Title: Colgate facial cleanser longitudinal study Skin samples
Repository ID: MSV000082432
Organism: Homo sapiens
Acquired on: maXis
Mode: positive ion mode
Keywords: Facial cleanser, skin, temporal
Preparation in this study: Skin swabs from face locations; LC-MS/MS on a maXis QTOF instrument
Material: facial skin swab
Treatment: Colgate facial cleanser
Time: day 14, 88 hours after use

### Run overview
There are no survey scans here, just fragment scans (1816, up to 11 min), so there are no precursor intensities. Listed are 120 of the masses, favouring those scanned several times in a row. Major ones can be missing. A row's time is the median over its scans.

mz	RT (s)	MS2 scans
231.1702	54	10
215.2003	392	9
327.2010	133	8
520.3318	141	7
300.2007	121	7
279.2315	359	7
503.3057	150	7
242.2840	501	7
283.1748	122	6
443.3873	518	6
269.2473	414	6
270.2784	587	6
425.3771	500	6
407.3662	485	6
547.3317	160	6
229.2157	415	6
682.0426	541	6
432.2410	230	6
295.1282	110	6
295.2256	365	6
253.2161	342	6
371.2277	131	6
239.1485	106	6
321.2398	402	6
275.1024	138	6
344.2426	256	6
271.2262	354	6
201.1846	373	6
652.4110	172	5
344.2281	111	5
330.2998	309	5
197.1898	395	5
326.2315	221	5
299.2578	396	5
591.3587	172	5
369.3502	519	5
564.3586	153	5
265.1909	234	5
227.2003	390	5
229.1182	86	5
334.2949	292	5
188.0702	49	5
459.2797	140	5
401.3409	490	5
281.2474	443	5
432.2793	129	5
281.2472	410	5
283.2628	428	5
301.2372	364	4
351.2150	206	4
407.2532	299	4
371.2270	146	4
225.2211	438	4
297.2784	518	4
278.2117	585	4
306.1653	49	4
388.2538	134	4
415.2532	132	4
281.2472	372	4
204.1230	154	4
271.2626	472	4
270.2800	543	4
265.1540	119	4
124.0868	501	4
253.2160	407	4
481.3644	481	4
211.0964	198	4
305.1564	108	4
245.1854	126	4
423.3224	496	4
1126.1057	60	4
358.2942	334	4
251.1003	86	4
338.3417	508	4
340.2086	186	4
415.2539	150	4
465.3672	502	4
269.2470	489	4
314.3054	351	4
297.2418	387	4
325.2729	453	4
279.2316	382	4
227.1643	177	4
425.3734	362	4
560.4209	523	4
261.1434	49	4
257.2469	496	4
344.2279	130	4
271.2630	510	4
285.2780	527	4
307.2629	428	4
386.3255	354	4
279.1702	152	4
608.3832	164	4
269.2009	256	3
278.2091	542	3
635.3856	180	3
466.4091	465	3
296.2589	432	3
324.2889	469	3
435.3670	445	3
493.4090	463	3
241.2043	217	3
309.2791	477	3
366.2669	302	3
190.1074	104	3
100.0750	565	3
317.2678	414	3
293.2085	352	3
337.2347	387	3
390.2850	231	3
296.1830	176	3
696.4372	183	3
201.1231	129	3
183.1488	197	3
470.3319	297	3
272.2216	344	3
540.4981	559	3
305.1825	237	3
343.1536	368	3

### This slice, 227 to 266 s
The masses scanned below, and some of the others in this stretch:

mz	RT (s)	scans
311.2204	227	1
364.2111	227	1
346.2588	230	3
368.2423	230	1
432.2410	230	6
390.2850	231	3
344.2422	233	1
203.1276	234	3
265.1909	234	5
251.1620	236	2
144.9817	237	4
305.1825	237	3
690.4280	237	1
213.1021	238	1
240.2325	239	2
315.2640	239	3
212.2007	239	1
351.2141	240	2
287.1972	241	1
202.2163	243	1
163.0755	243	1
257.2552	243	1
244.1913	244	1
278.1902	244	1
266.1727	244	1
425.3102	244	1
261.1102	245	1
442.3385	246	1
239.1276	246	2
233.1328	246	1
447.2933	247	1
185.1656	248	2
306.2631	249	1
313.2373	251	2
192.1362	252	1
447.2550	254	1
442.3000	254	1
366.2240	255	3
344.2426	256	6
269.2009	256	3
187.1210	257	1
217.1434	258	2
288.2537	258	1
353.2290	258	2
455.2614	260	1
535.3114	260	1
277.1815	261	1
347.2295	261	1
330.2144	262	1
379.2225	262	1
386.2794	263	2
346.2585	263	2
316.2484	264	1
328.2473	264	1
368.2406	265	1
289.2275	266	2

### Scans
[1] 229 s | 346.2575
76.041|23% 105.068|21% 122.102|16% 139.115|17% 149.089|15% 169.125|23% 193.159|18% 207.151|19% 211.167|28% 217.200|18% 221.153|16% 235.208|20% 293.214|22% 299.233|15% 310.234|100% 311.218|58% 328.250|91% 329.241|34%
Composition C18H36NO5+; not identified further. A better scan would help confirm this.

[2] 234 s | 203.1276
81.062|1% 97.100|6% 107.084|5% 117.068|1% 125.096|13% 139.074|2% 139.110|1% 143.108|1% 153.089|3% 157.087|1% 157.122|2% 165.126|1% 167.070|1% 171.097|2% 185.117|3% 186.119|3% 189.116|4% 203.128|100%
Ion C10H19O4+, likely [M+H]+ of C10H18O4; structure open. A better scan would help confirm this. (p = 0.91).
Peak assignments: 97.100 C7H13+; 117.068 C9H9+; 125.096 C8H13O+ (loss of C2H6O3); 139.110 C9H15O+ (loss of CH2O2 + H2O); 157.122 C9H17O2+ (loss of CH2O2); 185.117 C10H17O3+ (loss of H2O); 203.128 precursor
Ranked candidates for C10H18O4 [M+H]+: 44% COC(=O)CCCCCCCC(=O)O; 17% Sebacic acid, O=C(O)CCCCCCCCC(=O)O; 39% something else

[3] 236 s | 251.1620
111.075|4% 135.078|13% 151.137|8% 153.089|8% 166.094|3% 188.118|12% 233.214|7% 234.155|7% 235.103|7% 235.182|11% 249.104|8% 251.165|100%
Tentative composition C15H23O3+. A better scan would help confirm this.

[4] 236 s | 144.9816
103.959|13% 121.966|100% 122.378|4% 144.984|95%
Tentative composition C5H2N2NaS+. A better scan would help confirm this. Much of the strong signal is not assigned to this ion.

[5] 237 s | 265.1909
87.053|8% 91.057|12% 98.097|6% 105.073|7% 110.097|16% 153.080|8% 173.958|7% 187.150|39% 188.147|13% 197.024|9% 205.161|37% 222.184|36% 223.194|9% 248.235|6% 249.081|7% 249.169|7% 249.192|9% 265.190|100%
Tentative composition C15H25N2O2+.

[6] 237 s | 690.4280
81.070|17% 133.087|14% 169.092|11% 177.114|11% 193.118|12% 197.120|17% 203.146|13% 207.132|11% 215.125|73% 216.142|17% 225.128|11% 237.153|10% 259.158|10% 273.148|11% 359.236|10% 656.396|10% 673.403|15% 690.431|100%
Losses from the precursor: NH3 to 673.403. Fragments with one fitting formula: 81.070 C6H9+.

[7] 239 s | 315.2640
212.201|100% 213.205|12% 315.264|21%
[M+H]+ of C17H34N2O3; best candidate, uncertain: 2-[3-(decanoylamino)propyl-dimethylazaniumyl]acetate, CCCCCCCCCC(=O)NCCC[N+](C)(C)CC(=O)[O-]. (p = 0.54).
Peak assignments: 212.201 C13H26NO+; 315.264 precursor
Ranked candidates for C17H34N2O3 [M+H]+: 54% 2-[3-(decanoylamino)propyl-dimethylazaniumyl]acetate, CCCCCCCCCC(=O)NCCC[N+](C)(C)CC(=O)[O-]; 46% something else

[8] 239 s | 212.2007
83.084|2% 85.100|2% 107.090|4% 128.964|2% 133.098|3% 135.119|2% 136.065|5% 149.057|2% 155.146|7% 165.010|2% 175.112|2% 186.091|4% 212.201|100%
Tentative composition C13H26NO+. A better scan would help confirm this.

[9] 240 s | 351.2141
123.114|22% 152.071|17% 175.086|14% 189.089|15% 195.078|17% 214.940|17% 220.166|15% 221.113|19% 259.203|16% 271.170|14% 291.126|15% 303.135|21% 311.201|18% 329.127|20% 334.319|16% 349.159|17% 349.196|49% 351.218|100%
Tentative composition C20H31O5+. A better scan would help confirm this. Much of the strong signal is not assigned to this ion.

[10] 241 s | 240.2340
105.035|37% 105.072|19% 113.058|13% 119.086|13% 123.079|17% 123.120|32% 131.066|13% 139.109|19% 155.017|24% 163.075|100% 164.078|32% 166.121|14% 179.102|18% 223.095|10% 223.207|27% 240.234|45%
Losses from the precursor: NH3 to 223.207.

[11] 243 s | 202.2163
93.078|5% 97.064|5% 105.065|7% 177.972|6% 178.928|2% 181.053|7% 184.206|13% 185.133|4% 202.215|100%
Ion C12H28NO+, likely [M+H]+ of C12H27NO; structure open.

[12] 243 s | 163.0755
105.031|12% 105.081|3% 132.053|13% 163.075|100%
Composition C10H11O2+; not identified further. A better scan would help confirm this.

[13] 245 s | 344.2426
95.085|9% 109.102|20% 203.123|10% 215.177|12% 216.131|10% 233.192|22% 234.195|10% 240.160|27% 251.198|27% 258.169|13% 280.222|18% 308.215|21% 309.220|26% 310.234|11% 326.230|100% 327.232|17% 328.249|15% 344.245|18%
Composition C18H34NO5+; not identified further. (p = 0.93).
Peak assignments: 95.085 C7H11+; 109.102 C8H13+; 240.160 C13H22NO3+; 251.198 C16H27O2+ (loss of C2H7NO3); 258.169 C13H24NO4+ (loss of C5H10O); 326.230 C18H32NO4+ (loss of H2O); 344.245 precursor

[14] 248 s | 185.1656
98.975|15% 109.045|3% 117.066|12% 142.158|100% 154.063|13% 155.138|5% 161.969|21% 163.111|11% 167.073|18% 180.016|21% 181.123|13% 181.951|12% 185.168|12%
Composition C10H21N2O+; not identified further. A better scan would help confirm this. Much of the strong signal is not assigned to this ion.

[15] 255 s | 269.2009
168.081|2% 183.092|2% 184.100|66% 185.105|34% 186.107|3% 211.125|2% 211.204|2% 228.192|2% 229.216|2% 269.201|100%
[M+H]+ of C18H24N2; best candidate, uncertain: 6PPD, CC(C)CC(C)Nc1ccc(Nc2ccccc2)cc1. (p = 0.57). Class: Organonitrogen compounds. A better scan would help confirm this.
Ranked candidates for C18H24N2 [M+H]+: 57% 6PPD, CC(C)CC(C)Nc1ccc(Nc2ccccc2)cc1; 7% N-(4-Methylpentan-2-yl)-N-phenylbenzene-1,4-diamine, CC(C)CC(C)N(c1ccccc1)c1ccc(N)cc1; 5% 4-N-hexan-2-yl-1-N-phenylbenzene-1,4-diamine, CCCCC(C)Nc1ccc(Nc2ccccc2)cc1; 31% something else

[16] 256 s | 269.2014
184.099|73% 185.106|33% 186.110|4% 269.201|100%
Best structure, with high confidence: 6PPD, CC(C)CC(C)Nc1ccc(Nc2ccccc2)cc1 (C18H24N2, [M+H]+). (p = 0.96). Class: Organonitrogen compounds.
Peak assignments: 185.106 C12H13N2+ (loss of C6H12); 269.201 precursor
Ranked candidates for C18H24N2 [M+H]+: 96% 6PPD, CC(C)CC(C)Nc1ccc(Nc2ccccc2)cc1; 4% something else

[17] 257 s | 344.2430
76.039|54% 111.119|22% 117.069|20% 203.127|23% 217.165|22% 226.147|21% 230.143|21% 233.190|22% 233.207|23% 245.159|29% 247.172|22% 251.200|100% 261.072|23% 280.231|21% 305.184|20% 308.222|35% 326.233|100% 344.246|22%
Composition C18H34NO5+; not identified further. Much of the strong signal is not assigned to this ion.

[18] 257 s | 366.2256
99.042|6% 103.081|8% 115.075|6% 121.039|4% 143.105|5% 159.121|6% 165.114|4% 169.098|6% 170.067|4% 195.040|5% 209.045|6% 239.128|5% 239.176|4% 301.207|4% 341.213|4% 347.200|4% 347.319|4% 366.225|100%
Composition C18H33NNaO5+; not identified further. Another ion of the same compound would help confirm this.

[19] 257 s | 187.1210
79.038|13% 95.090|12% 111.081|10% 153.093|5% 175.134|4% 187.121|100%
Composition C10H16N2Na+; not identified further. Another ion of the same compound would help confirm this.

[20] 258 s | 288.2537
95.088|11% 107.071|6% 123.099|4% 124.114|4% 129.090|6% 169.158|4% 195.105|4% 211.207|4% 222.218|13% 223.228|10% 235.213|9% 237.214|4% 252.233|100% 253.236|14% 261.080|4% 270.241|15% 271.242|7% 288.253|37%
Ion C16H34NO3+, likely [M+H]+ of C16H33NO3; structure open. A better scan would help confirm this. (p = 0.74).
Peak assignments: 107.071 C4H11O3+; 129.090 C7H13O2+; 252.233 C16H30NO+ (loss of 2 H2O); 270.241 C16H32NO2+ (loss of H2O); 288.253 precursor

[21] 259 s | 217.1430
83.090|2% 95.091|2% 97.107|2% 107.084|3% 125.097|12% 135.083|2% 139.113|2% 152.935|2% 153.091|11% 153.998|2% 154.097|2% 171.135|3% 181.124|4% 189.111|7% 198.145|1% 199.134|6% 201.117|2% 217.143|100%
Ion C11H21O4+, likely [M+H]+ of C11H20O4; structure open. A better scan would help confirm this. (p = 0.85).
Peak assignments: 107.084 C8H11+; 125.097 C8H13O+ (loss of C3H8O3); 153.091 C9H13O2+; 189.111 C9H17O4+ (loss of C2H4); 199.134 C11H19O3+ (loss of H2O); 217.143 precursor
Ranked candidates for C11H20O4 [M+H]+: 36% azelaic acid monoethyl ester, CCOC(=O)CCCCCCCC(=O)O; 64% something else

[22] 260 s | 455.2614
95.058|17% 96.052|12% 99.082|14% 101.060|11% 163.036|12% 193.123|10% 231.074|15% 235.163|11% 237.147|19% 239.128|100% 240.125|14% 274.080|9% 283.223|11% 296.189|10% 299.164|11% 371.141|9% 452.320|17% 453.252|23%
Comes out with scan 21, and together they fit one molecule, C11H20O4, as [M+H]+ there and [2M+Na]+ here. That would make the ion C22H40NaO8+.
Peak assignments: 101.060 C5H9O2+; 163.036 C7H8NaO3+; 193.123 C12H17O2+; 239.128 C13H19O4+; 283.223 C15H32NaO3+; 299.164 C19H23O3+

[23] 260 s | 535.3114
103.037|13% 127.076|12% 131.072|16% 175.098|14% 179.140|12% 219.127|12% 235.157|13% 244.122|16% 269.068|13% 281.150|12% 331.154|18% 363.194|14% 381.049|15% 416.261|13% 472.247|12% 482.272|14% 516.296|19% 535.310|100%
Tentative composition C24H48NaO11+. Another ion of the same compound would help confirm this.

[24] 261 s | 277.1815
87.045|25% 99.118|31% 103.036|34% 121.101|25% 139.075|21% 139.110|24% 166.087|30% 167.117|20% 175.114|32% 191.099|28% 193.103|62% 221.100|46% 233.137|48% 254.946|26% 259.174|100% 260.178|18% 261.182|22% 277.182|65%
Composition C14H29O3S+; not identified further. A better scan would help confirm this.

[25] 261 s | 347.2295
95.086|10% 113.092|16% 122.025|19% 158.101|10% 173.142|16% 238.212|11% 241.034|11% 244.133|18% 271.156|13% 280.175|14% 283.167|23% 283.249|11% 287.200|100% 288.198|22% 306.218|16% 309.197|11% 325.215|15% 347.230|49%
Tentative composition C20H31N2O3+. A better scan would help confirm this. (p = 0.67).
Peak assignments: 95.086 C7H11+; 244.133 C15H18NO2+; 283.167 C19H23O2+; 287.200 C19H27O2+ (loss of CH4N2O); 288.198 C18H26NO2+ (loss of C2H5NO); 347.230 precursor

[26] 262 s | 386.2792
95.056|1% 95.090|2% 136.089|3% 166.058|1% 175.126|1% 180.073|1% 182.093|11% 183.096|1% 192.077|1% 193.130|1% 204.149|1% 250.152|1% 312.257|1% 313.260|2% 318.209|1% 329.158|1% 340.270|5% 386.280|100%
Tentative composition C23H36N3O2+. A better scan would help confirm this. (p = 0.78).
Peak assignments: 182.093 C8H12N3O2+; 192.077 C9H10N3O2+; 204.149 C12H18N3+; 386.280 precursor

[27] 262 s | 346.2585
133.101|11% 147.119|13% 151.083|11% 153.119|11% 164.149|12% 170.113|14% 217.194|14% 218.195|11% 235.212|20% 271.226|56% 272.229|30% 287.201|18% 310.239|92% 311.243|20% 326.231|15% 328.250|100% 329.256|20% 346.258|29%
Composition C18H36NO5+; not identified further. (p = 0.93).
Peak assignments: 133.101 C10H13+; 217.194 C16H25+; 271.226 C16H31O3+ (loss of C2H5NO2); 310.239 C18H32NO3+ (loss of 2 H2O); 328.250 C18H34NO4+ (loss of H2O); 346.258 precursor
Ranked candidates for C18H35NO5 [M+H]+: 18% Broussonetine C, O=C(CCCO)CCCCCCCCCC1NC(CO)C(O)C1O; 14% Broussonetine D, O=C(CCCCO)CCCCCCCCC1NC(CO)C(O)C1O; 68% something else

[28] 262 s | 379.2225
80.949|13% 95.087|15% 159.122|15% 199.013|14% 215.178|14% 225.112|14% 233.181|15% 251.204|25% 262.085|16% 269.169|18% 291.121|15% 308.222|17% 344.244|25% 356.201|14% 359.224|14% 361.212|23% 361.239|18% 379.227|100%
Losses from the precursor: H2O to 361.212. Fragments with one fitting formula: 95.087 C7H11+.

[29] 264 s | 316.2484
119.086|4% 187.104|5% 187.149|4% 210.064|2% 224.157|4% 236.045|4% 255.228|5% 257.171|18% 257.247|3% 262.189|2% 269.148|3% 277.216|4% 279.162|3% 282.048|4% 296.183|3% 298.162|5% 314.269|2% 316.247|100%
Tentative composition C17H34NO4+. A better scan would help confirm this.

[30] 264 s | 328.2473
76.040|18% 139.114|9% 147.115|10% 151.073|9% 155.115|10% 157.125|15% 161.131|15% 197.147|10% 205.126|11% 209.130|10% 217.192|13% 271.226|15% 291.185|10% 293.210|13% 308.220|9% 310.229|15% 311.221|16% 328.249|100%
Composition C18H34NO4+; not identified further. A better scan would help confirm this.

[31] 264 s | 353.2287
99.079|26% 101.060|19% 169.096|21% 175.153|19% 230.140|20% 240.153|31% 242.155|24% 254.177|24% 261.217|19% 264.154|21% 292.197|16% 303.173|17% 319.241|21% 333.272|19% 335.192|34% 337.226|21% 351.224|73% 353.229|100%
Tentative composition C20H33O5+. A better scan would help confirm this. Much of the strong signal is not assigned to this ion.

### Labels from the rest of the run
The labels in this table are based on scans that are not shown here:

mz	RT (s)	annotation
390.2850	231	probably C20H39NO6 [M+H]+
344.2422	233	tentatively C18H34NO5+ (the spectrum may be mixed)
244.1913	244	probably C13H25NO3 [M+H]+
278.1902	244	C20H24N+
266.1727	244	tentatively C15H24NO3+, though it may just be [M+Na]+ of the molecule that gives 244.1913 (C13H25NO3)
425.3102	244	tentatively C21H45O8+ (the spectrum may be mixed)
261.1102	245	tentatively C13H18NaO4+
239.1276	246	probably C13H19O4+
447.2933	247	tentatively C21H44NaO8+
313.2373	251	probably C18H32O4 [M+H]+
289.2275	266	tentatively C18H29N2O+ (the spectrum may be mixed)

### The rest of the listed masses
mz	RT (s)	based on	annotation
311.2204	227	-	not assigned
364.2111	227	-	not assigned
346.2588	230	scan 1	probably C18H36NO5+
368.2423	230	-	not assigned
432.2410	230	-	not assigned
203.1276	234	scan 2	probably C10H18O4 [M+H]+
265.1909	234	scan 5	tentatively C15H25N2O2+
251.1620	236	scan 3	tentatively C15H23O3+
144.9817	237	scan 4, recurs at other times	tentatively C5H2N2NaS+ (the spectrum may be mixed) (perhaps background, or a peak's tail)
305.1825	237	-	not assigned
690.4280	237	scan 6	not assigned
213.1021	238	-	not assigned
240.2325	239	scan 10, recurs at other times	not assigned (perhaps background, or a peak's tail)
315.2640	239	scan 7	tentatively 2-[3-(decanoylamino)propyl-dimethylazaniumyl]acetate, C17H34N2O3 [M+H]+, usually a lab contaminant
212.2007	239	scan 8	tentatively C13H26NO+
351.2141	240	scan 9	tentatively C20H31O5+ (the spectrum may be mixed)
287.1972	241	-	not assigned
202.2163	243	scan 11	probably C12H27NO [M+H]+
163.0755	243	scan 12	probably C10H11O2+
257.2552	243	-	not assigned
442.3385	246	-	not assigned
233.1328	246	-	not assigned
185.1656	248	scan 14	probably C10H21N2O+ (the spectrum may be mixed)
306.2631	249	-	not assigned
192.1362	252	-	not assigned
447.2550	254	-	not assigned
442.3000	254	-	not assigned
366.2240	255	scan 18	probably C18H33NNaO5+
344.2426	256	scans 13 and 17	C18H34NO5+
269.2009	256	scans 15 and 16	6PPD, C18H24N2 [M+H]+, usually a lab contaminant
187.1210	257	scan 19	probably C10H16N2Na+
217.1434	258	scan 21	probably C11H20O4 [M+H]+
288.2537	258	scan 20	probably C16H33NO3 [M+H]+
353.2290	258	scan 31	tentatively C20H33O5+ (the spectrum may be mixed)
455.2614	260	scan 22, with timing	probably [2M+Na]+ of the molecule that gives 217.1434 (C11H20O4)
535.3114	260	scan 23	tentatively C24H48NaO11+
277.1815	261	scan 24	probably C14H29O3S+
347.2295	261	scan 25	tentatively C20H31N2O3+
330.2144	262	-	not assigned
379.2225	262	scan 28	not assigned
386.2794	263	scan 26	tentatively C23H36N3O2+
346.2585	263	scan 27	C18H36NO5+
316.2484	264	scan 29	tentatively C17H34NO4+
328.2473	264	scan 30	probably C18H34NO4+
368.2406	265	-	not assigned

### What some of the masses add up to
- At 258 s, 2 masses probably come from one molecule, C11H20O4: 217.1434 [M+H]+ and 455.2614 [2M+Na]+.